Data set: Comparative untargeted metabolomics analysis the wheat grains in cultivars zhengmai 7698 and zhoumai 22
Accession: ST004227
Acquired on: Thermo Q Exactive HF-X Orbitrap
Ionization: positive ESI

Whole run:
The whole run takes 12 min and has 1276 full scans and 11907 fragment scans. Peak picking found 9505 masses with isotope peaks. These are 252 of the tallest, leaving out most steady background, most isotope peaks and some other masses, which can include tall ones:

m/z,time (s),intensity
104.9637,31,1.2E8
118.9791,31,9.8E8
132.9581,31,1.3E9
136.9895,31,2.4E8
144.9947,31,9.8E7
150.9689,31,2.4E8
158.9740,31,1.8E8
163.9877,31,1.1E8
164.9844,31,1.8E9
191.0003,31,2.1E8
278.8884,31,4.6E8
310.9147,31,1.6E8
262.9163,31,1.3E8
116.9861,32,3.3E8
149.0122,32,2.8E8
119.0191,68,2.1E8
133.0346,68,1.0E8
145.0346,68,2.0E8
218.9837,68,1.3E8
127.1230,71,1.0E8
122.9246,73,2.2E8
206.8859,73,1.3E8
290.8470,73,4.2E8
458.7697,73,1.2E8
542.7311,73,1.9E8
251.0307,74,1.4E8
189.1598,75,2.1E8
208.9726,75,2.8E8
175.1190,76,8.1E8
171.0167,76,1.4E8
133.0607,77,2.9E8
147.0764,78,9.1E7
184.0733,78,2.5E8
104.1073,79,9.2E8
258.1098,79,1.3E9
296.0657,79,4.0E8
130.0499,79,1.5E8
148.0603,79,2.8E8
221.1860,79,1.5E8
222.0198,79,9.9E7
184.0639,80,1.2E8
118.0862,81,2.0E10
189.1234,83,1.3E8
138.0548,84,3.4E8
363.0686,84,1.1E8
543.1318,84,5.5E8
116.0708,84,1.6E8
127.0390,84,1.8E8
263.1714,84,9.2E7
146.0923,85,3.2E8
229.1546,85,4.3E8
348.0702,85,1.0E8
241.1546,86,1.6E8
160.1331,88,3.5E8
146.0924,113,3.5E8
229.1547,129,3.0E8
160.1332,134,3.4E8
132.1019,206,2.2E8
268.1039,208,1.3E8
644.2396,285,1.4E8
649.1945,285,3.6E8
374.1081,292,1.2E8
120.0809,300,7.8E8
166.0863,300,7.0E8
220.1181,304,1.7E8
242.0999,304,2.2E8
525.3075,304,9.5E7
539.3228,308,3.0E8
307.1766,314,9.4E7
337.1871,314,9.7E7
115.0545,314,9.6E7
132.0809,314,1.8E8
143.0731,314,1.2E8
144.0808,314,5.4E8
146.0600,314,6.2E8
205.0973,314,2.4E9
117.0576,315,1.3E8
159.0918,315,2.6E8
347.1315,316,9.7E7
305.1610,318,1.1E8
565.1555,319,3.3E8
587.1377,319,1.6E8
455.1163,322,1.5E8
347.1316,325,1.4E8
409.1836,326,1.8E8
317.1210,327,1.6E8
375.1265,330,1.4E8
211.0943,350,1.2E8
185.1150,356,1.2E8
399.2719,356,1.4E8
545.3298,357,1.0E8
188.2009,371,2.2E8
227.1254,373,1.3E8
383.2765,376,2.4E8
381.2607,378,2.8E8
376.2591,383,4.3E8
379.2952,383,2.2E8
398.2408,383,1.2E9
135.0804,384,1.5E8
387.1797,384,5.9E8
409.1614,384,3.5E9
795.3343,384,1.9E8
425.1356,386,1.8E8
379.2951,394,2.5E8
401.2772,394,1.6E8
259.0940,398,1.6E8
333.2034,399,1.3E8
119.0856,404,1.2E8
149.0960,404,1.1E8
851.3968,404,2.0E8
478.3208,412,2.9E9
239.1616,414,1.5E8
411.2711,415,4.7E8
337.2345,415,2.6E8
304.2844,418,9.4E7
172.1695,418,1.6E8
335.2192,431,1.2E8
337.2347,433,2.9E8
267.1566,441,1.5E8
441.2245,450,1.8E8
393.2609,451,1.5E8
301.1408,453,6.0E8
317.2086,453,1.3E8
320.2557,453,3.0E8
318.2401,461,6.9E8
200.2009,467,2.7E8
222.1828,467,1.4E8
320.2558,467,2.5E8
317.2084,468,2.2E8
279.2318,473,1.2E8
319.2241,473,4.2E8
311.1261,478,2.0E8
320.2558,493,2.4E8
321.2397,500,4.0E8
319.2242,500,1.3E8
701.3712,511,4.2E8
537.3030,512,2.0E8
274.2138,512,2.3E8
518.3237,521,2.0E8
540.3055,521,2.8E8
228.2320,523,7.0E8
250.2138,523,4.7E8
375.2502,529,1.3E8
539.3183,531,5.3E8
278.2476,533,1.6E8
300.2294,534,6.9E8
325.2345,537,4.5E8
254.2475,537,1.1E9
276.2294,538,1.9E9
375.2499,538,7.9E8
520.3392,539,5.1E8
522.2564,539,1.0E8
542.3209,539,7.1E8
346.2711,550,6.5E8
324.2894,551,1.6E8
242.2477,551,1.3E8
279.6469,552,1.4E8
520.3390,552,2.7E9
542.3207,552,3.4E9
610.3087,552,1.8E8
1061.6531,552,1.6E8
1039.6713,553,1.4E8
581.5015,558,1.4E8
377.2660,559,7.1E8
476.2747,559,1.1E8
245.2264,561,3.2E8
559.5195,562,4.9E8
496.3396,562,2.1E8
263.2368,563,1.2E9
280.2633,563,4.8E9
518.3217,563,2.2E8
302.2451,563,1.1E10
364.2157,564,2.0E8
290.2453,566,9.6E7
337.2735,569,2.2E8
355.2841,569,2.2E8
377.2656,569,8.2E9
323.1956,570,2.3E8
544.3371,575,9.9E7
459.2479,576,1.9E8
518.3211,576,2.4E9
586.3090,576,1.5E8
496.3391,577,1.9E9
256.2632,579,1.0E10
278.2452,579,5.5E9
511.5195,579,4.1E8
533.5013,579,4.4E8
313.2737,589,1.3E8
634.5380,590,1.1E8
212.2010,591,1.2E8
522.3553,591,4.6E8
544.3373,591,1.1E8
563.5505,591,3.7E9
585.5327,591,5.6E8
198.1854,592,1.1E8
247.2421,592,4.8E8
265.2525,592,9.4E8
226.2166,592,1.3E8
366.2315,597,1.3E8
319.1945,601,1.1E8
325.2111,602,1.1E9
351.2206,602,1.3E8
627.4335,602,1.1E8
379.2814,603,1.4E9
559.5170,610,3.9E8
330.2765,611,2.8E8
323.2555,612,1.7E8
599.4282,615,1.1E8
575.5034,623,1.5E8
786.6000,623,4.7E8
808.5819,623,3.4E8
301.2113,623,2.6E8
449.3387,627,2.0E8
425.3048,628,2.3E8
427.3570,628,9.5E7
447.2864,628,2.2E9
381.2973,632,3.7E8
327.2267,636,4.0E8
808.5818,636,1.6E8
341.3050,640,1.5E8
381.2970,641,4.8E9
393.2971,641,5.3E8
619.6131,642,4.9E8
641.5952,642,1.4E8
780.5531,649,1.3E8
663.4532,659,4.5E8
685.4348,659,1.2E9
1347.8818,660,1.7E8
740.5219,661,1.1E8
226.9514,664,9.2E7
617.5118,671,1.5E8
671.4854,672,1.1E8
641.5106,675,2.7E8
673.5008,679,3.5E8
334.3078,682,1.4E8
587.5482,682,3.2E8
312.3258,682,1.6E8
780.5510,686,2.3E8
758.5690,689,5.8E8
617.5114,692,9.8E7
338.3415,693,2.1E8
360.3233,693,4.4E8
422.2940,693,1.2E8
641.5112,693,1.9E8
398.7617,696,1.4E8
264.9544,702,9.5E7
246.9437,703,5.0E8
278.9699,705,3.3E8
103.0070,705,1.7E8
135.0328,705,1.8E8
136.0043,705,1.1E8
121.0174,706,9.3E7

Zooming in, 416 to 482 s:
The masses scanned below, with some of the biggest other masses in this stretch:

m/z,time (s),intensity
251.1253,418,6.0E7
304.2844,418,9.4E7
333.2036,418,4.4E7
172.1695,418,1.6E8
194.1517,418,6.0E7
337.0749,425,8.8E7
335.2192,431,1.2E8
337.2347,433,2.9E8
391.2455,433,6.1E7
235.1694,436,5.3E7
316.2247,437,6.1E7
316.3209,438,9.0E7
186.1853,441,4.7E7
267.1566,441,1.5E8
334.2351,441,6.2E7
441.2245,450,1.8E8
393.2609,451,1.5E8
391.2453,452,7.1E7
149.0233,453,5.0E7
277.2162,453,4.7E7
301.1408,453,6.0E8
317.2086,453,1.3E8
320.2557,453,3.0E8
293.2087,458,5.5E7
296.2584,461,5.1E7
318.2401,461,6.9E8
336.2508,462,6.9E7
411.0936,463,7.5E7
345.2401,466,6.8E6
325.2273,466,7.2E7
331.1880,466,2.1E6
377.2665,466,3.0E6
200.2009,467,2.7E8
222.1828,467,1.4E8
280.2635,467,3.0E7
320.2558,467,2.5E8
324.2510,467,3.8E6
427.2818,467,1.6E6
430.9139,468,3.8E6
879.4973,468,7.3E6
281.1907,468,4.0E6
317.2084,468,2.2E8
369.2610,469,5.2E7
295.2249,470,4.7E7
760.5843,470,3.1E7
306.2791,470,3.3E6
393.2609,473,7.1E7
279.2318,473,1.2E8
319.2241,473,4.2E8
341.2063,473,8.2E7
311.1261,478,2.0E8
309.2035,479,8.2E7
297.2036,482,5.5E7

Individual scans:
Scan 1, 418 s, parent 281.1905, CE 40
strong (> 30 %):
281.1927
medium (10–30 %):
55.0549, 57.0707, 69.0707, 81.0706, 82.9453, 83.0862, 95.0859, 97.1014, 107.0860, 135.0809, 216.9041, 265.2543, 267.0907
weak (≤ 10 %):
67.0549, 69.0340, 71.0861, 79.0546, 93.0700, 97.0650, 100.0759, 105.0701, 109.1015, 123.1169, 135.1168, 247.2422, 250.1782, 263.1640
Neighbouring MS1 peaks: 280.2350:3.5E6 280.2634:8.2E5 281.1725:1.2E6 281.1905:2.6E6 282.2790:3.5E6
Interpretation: Small ions: 135.1168 C10H15+, 135.0809 C9H11O+, 123.1169 C9H15+, 109.1015 C8H13+, 107.0860 C8H11+, 105.0701 C8H9+, 97.1014 C7H13+, 97.0650 C6H9O+, 95.0859 C7H11+, 93.0700 C7H9+, 83.0862 C6H11+, 81.0706 C6H9+, 79.0546 C6H7+, 71.0861 C5H11+, 69.0707 C5H9+, 69.0340 C4H5O+, 67.0549 C5H7+, 57.0707 C4H9+, 55.0549 C4H7+.

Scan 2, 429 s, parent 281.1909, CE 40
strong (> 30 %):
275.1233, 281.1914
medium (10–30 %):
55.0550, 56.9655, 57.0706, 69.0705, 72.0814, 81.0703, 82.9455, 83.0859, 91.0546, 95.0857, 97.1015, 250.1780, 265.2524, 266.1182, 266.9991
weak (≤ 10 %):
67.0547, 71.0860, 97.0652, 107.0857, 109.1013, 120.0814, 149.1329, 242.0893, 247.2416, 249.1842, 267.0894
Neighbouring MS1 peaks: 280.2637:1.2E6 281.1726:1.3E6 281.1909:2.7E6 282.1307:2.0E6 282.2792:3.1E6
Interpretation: Small ions: 149.1329 C11H17+, 109.1013 C8H13+, 107.0857 C8H11+, 97.1015 C7H13+, 97.0652 C6H9O+, 95.0857 C7H11+, 91.0546 C7H7+, 83.0859 C6H11+, 81.0703 C6H9+, 72.0814 C4H10N+, 71.0860 C5H11+, 69.0705 C5H9+, 67.0547 C5H7+, 57.0706 C4H9+, 55.0550 C4H7+.

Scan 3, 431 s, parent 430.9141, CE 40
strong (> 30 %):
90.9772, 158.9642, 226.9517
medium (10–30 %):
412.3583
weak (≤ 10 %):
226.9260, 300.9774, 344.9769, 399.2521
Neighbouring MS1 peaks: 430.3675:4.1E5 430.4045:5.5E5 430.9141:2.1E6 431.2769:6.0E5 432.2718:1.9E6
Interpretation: Likely salt cluster ion. The spectrum may be mixed.

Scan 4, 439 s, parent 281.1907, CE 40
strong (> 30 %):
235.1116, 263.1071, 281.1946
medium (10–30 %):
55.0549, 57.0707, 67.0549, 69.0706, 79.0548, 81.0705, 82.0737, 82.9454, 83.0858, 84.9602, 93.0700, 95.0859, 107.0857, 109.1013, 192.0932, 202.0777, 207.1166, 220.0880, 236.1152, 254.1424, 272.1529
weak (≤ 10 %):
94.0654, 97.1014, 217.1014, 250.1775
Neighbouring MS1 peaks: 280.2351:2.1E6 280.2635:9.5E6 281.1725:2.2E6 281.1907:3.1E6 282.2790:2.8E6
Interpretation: Small ions: 109.1013 C8H13+, 107.0857 C8H11+, 97.1014 C7H13+, 95.0859 C7H11+, 93.0700 C7H9+, 83.0858 C6H11+, 81.0705 C6H9+, 79.0548 C6H7+, 69.0706 C5H9+, 67.0549 C5H7+, 57.0707 C4H9+, 55.0549 C4H7+. The spectrum may be mixed.

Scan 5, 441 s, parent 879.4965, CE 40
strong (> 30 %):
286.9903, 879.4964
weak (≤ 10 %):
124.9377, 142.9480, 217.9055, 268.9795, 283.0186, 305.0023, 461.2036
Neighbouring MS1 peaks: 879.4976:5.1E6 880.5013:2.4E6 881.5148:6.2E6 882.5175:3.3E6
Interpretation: Tentatively the lipid PI 36:5 (C45H77O13P, [M+Na]+). A better scan would help confirm this.
Annotated peaks:
  283.0186 = C6H13NaO9P+
  879.4964 = precursor

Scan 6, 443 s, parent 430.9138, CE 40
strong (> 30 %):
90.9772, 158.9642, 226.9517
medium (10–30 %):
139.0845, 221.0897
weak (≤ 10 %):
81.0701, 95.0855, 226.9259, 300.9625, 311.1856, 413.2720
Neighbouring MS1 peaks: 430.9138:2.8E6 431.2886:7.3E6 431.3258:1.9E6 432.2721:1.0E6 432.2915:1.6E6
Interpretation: Likely salt cluster ion. The spectrum may be mixed.

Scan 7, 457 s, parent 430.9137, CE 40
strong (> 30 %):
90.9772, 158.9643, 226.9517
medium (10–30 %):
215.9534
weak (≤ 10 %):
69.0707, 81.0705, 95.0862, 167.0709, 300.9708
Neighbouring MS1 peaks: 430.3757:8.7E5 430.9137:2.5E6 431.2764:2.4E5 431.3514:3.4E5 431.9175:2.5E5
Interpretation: Likely salt cluster ion.

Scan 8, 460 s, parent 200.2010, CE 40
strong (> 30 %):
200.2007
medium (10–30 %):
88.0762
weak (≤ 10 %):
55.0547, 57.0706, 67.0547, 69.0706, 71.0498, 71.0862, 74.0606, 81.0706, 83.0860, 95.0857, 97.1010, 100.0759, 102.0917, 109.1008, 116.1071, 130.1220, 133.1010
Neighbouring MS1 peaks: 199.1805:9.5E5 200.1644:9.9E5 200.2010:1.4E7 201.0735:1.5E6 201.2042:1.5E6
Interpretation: [M+H]+ of C12H25NO; probably Dodecanamide, CCCCCCCCCCCC(N)=O or a near isomer. Likely class: Fatty Acyls.
Annotated peaks:
  55.0547 = C4H7+ (loss of C8H19NO)
  57.0706 = C4H9+ (loss of C8H17NO)
  67.0547 = C5H7+
  69.0706 = C5H9+ (loss of C7H17NO)
  71.0498 = C4H7O+ (loss of C8H19N)
  71.0862 = C5H11+ (loss of C7H15NO)
  74.0606 = C3H8NO+ (loss of C9H18)
  81.0706 = C6H9+
  83.0860 = C6H11+ (loss of C6H15NO)
  88.0762 = C4H10NO+ (loss of C8H16)
  95.0857 = C7H11+
  97.1010 = C7H13+ (loss of C5H13NO)
  100.0759 = C5H10NO+ (loss of C7H16)
  102.0917 = C5H12NO+ (loss of C7H14)
  109.1008 = C8H13+
  116.1071 = C6H14NO+ (loss of C6H12)
  200.2007 = precursor

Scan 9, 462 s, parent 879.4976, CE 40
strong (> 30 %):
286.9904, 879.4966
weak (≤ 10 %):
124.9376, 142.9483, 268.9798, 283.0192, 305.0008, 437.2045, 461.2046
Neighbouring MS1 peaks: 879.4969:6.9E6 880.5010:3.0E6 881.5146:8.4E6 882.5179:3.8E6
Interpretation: C45H77NaO13P+; most likely C45H77O13P as [M+Na]+. No structure assigned. Likely class: Glycerophospholipids. A better scan would help confirm this.
Annotated peaks:
  283.0192 = C6H13NaO9P+
  879.4966 = precursor

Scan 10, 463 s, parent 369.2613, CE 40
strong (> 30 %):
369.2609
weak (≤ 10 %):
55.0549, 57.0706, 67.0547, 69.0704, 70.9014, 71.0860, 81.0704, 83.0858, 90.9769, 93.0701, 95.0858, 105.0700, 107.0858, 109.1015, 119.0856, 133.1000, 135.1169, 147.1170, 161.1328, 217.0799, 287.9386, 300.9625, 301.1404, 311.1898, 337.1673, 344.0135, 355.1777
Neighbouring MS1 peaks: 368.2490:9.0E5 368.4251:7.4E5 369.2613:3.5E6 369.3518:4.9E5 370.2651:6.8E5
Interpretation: Small ions: 161.1328 C12H17+, 147.1170 C11H15+, 135.1169 C10H15+, 119.0856 C9H11+, 109.1015 C8H13+, 107.0858 C8H11+, 105.0700 C8H9+, 95.0858 C7H11+, 93.0701 C7H9+, 83.0858 C6H11+, 81.0704 C6H9+, 71.0860 C5H11+, 69.0704 C5H9+, 67.0547 C5H7+, 57.0706 C4H9+, 55.0549 C4H7+.

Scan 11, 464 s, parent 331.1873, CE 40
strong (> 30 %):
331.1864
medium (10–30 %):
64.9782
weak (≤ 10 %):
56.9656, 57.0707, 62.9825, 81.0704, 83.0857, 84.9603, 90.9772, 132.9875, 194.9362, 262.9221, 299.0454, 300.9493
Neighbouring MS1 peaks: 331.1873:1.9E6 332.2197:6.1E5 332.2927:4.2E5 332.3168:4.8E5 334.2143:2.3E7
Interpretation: Small ions: 83.0857 C6H11+, 81.0704 C6H9+, 57.0707 C4H9+.

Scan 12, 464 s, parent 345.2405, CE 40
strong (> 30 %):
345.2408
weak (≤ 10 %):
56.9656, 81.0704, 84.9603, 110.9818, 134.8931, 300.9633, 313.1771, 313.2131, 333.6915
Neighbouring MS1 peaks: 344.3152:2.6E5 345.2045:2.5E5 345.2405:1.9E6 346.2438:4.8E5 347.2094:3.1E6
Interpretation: Best ion formula, uncertain: C20H34NaO3+. This ion alone may not settle the call.

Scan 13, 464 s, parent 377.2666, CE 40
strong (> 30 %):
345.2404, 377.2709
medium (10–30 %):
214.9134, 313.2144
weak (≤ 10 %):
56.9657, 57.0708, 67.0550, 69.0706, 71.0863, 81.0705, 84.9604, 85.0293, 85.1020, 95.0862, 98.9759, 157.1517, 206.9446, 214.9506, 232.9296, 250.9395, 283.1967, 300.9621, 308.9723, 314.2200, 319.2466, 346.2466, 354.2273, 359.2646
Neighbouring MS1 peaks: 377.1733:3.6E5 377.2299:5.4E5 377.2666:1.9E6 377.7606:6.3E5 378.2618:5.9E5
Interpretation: Precursor loses CH4O to 345.2404. Small ions: 95.0862 C7H11+, 85.1020 C6H13+, 85.0293 C4H5O2+, 81.0705 C6H9+, 71.0863 C5H11+, 69.0706 C5H9+, 67.0550 C5H7+, 57.0708 C4H9+.

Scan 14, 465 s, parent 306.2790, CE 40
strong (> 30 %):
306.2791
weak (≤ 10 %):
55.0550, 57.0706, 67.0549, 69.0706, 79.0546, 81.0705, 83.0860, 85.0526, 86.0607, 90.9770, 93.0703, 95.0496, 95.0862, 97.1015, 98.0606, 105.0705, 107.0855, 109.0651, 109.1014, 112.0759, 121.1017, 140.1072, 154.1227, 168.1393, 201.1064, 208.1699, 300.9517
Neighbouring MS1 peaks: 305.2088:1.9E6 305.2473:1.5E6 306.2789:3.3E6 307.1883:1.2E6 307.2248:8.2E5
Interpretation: C20H36NO+; most likely C20H35NO as [M+H]+. No structure assigned.
Annotated peaks:
  55.0550 = C4H7+
  57.0706 = C4H9+
  67.0549 = C5H7+
  69.0706 = C5H9+
  79.0546 = C6H7+
  81.0705 = C6H9+
  83.0860 = C6H11+
  86.0607 = C4H8NO+
  93.0703 = C7H9+
  95.0496 = C6H7O+
  95.0862 = C7H11+
  97.1015 = C7H13+
  98.0606 = C5H8NO+
  105.0705 = C8H9+
  107.0855 = C8H11+ (loss of C12H25NO)
  109.0651 = C7H9O+ (loss of C13H27N)
  109.1014 = C8H13+ (loss of C12H23NO)
  112.0759 = C6H10NO+ (loss of C14H26)
  121.1017 = C9H13+ (loss of C11H23NO)
  140.1072 = C8H14NO+ (loss of C12H22)
  154.1227 = C9H16NO+ (loss of C11H20)
  168.1393 = C10H18NO+ (loss of C10H18)
  208.1699 = C13H22NO+ (loss of C7H14)
  306.2791 = precursor

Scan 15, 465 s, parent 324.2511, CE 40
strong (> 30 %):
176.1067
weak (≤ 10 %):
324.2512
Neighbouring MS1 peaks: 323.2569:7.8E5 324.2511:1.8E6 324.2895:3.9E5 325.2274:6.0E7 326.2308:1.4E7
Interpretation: No confident match or formula.

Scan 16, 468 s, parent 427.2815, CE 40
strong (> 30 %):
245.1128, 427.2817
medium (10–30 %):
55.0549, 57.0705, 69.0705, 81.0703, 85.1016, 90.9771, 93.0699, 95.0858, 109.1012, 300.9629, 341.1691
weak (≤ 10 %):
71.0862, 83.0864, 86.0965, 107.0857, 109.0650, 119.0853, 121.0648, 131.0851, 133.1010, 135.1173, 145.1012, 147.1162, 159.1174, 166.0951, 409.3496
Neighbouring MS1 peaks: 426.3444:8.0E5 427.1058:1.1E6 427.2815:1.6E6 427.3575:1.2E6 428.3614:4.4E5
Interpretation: Small ions: 159.1174 C12H15+, 145.1012 C11H13+, 135.1173 C10H15+, 133.1010 C10H13+, 119.0853 C9H11+, 109.1012 C8H13+, 109.0650 C7H9O+, 107.0857 C8H11+, 95.0858 C7H11+, 93.0699 C7H9+, 86.0965 C5H12N+, 85.1016 C6H13+, 83.0864 C6H11+, 81.0703 C6H9+, 71.0862 C5H11+, 69.0705 C5H9+, 57.0705 C4H9+, 55.0549 C4H7+. Possible markers: 86.0965 (leucine or isoleucine immonium). The spectrum may be mixed.

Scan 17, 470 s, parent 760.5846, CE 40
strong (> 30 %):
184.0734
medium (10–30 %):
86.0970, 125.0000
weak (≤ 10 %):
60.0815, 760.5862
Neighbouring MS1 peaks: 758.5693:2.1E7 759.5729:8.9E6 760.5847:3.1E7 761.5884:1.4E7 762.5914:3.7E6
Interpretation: Level 3: PC 34:1 | C42H82NO8P | [M+H]+.
Annotated peaks:
  86.0970 = C5H12N+
  125.0000 = C2H6O4P+
  184.0734 = C5H15NO4P+
  760.5862 = precursor

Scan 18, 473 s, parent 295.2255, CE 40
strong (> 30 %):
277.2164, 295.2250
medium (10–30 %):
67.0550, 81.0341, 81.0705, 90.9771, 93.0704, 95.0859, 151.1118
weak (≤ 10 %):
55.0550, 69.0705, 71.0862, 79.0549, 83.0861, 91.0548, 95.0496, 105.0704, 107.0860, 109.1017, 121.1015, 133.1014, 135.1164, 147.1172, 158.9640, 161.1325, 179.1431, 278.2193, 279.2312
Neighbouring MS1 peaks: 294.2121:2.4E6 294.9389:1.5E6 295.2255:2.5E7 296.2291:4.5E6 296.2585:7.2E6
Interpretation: C18H30O3, seen as [M+H]+: FA 18:3;O. Class: fatty acid.
Annotated peaks:
  67.0550 = C5H7+
  69.0705 = C5H9+
  71.0862 = C5H11+
  79.0549 = C6H7+
  81.0341 = C5H5O+
  81.0705 = C6H9+
  83.0861 = C6H11+
  91.0548 = C7H7+
  93.0704 = C7H9+
  95.0496 = C6H7O+
  95.0859 = C7H11+
  105.0704 = C8H9+ (loss of C10H22O3)
  107.0860 = C8H11+ (loss of C10H20O3)
  109.1017 = C8H13+ (loss of C10H18O3)
  121.1015 = C9H13+ (loss of C9H18O3)
  133.1014 = C10H13+ (loss of C8H18O3)
  135.1164 = C10H15+ (loss of C8H16O3)
  147.1172 = C11H15+ (loss of C7H16O3)
  151.1118 = C10H15O+ (loss of C8H16O2)
  161.1325 = C12H17+ (loss of C6H14O3)
  179.1431 = C12H19O+ (loss of C6H12O2)
  277.2164 = C18H29O2+ (loss of H2O)
  295.2250 = precursor

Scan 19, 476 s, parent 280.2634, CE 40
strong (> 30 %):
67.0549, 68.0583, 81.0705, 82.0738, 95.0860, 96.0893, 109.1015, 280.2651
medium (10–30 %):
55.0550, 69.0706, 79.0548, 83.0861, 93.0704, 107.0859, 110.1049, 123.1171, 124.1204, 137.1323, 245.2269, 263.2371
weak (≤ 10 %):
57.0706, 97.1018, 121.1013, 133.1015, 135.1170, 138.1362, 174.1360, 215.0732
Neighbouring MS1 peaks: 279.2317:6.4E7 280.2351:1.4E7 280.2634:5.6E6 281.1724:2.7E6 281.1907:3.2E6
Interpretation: The ion is C18H34NO+.
Annotated peaks:
  55.0550 = C4H7+
  57.0706 = C4H9+
  67.0549 = C5H7+
  69.0706 = C5H9+
  79.0548 = C6H7+
  81.0705 = C6H9+ (loss of C12H25NO)
  83.0861 = C6H11+ (loss of C12H23NO)
  93.0704 = C7H9+ (loss of C11H25NO)
  95.0860 = C7H11+ (loss of C11H23NO)
  97.1018 = C7H13+ (loss of C11H21NO)
  107.0859 = C8H11+ (loss of C10H23NO)
  109.1015 = C8H13+ (loss of C10H21NO)
  121.1013 = C9H13+ (loss of C9H21NO)
  123.1171 = C9H15+ (loss of C9H19NO)
  133.1015 = C10H13+
  135.1170 = C10H15+ (loss of C8H19NO)
  137.1323 = C10H17+ (loss of C8H17NO)
  245.2269 = C18H29+ (loss of H2O + NH3)
  263.2371 = C18H31O+ (loss of NH3)
  280.2651 = precursor

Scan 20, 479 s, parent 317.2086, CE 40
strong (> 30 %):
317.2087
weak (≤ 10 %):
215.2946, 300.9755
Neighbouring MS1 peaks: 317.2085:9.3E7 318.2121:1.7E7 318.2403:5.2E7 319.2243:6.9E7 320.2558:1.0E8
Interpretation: The ion is C18H30NaO3+. This ion alone may not settle the call.

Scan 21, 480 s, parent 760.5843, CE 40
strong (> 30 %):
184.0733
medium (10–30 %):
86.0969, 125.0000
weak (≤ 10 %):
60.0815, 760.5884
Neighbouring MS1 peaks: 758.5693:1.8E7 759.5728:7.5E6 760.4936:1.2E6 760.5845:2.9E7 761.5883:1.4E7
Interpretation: Level 3: PC 34:1 | C42H82NO8P | [M+H]+. Only the total of carbons and double bonds is known.
Annotated peaks:
  86.0969 = C5H12N+
  125.0000 = C2H6O4P+
  184.0733 = C5H15NO4P+
  760.5884 = precursor

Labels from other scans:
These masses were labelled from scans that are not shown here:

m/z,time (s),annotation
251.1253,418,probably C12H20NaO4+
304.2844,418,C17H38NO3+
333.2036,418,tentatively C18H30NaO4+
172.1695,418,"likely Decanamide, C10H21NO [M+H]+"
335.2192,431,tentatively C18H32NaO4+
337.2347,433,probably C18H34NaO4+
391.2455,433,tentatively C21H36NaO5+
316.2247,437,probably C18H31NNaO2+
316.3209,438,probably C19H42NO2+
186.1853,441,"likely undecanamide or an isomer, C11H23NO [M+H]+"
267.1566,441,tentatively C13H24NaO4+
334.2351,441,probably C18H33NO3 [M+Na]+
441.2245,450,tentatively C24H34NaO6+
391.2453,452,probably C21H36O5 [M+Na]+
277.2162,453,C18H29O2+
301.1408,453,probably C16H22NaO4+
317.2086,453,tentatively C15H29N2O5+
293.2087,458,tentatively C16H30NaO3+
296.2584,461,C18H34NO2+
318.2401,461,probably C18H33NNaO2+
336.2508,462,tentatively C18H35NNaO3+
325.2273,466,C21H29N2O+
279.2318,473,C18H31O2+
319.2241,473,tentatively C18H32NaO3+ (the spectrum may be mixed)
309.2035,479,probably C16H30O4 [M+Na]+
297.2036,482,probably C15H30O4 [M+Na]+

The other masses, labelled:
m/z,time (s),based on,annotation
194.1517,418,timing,probably [M+Na]+ of the molecule that gives 172.1695 (likely Decanamide)
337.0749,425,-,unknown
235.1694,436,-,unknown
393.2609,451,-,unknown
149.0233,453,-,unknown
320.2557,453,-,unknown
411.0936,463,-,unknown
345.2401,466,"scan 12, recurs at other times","tentatively C20H34NaO3+ (perhaps background, or a peak's tail)"
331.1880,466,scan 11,unknown
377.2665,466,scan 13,unknown
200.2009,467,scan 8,"likely Dodecanamide or an isomer, C12H25NO [M+H]+, usually a lab contaminant"
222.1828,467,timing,"probably [M+Na]+ of the molecule that gives 200.2009 (likely Dodecanamide or an isomer), usually a lab contaminant"
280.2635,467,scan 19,C18H34NO+
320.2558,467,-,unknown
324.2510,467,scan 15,unknown
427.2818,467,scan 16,unknown
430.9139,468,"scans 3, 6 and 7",probably a salt cluster ion
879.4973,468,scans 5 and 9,"tentatively PI 36:5, C45H77O13P [M+Na]+"
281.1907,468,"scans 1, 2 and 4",unknown
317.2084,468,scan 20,probably C18H30NaO3+
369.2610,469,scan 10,unknown
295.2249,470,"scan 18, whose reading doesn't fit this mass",unknown
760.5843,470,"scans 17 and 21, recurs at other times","PC 34:1, C42H82NO8P [M+H]+ (perhaps background, or a peak's tail)"
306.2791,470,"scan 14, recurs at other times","probably C20H35NO [M+H]+ (perhaps background, or a peak's tail)"
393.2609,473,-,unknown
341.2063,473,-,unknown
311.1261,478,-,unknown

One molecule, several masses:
- At 418 s, 2 masses probably come from one molecule, likely Decanamide (C10H21NO): 172.1695 [M+H]+ and 194.1517 [M+Na]+.
- At 467 s, 2 masses probably come from one molecule, likely Dodecanamide or an isomer (C12H25NO), usually a lab contaminant: 200.2009 [M+H]+ and 222.1828 [M+Na]+.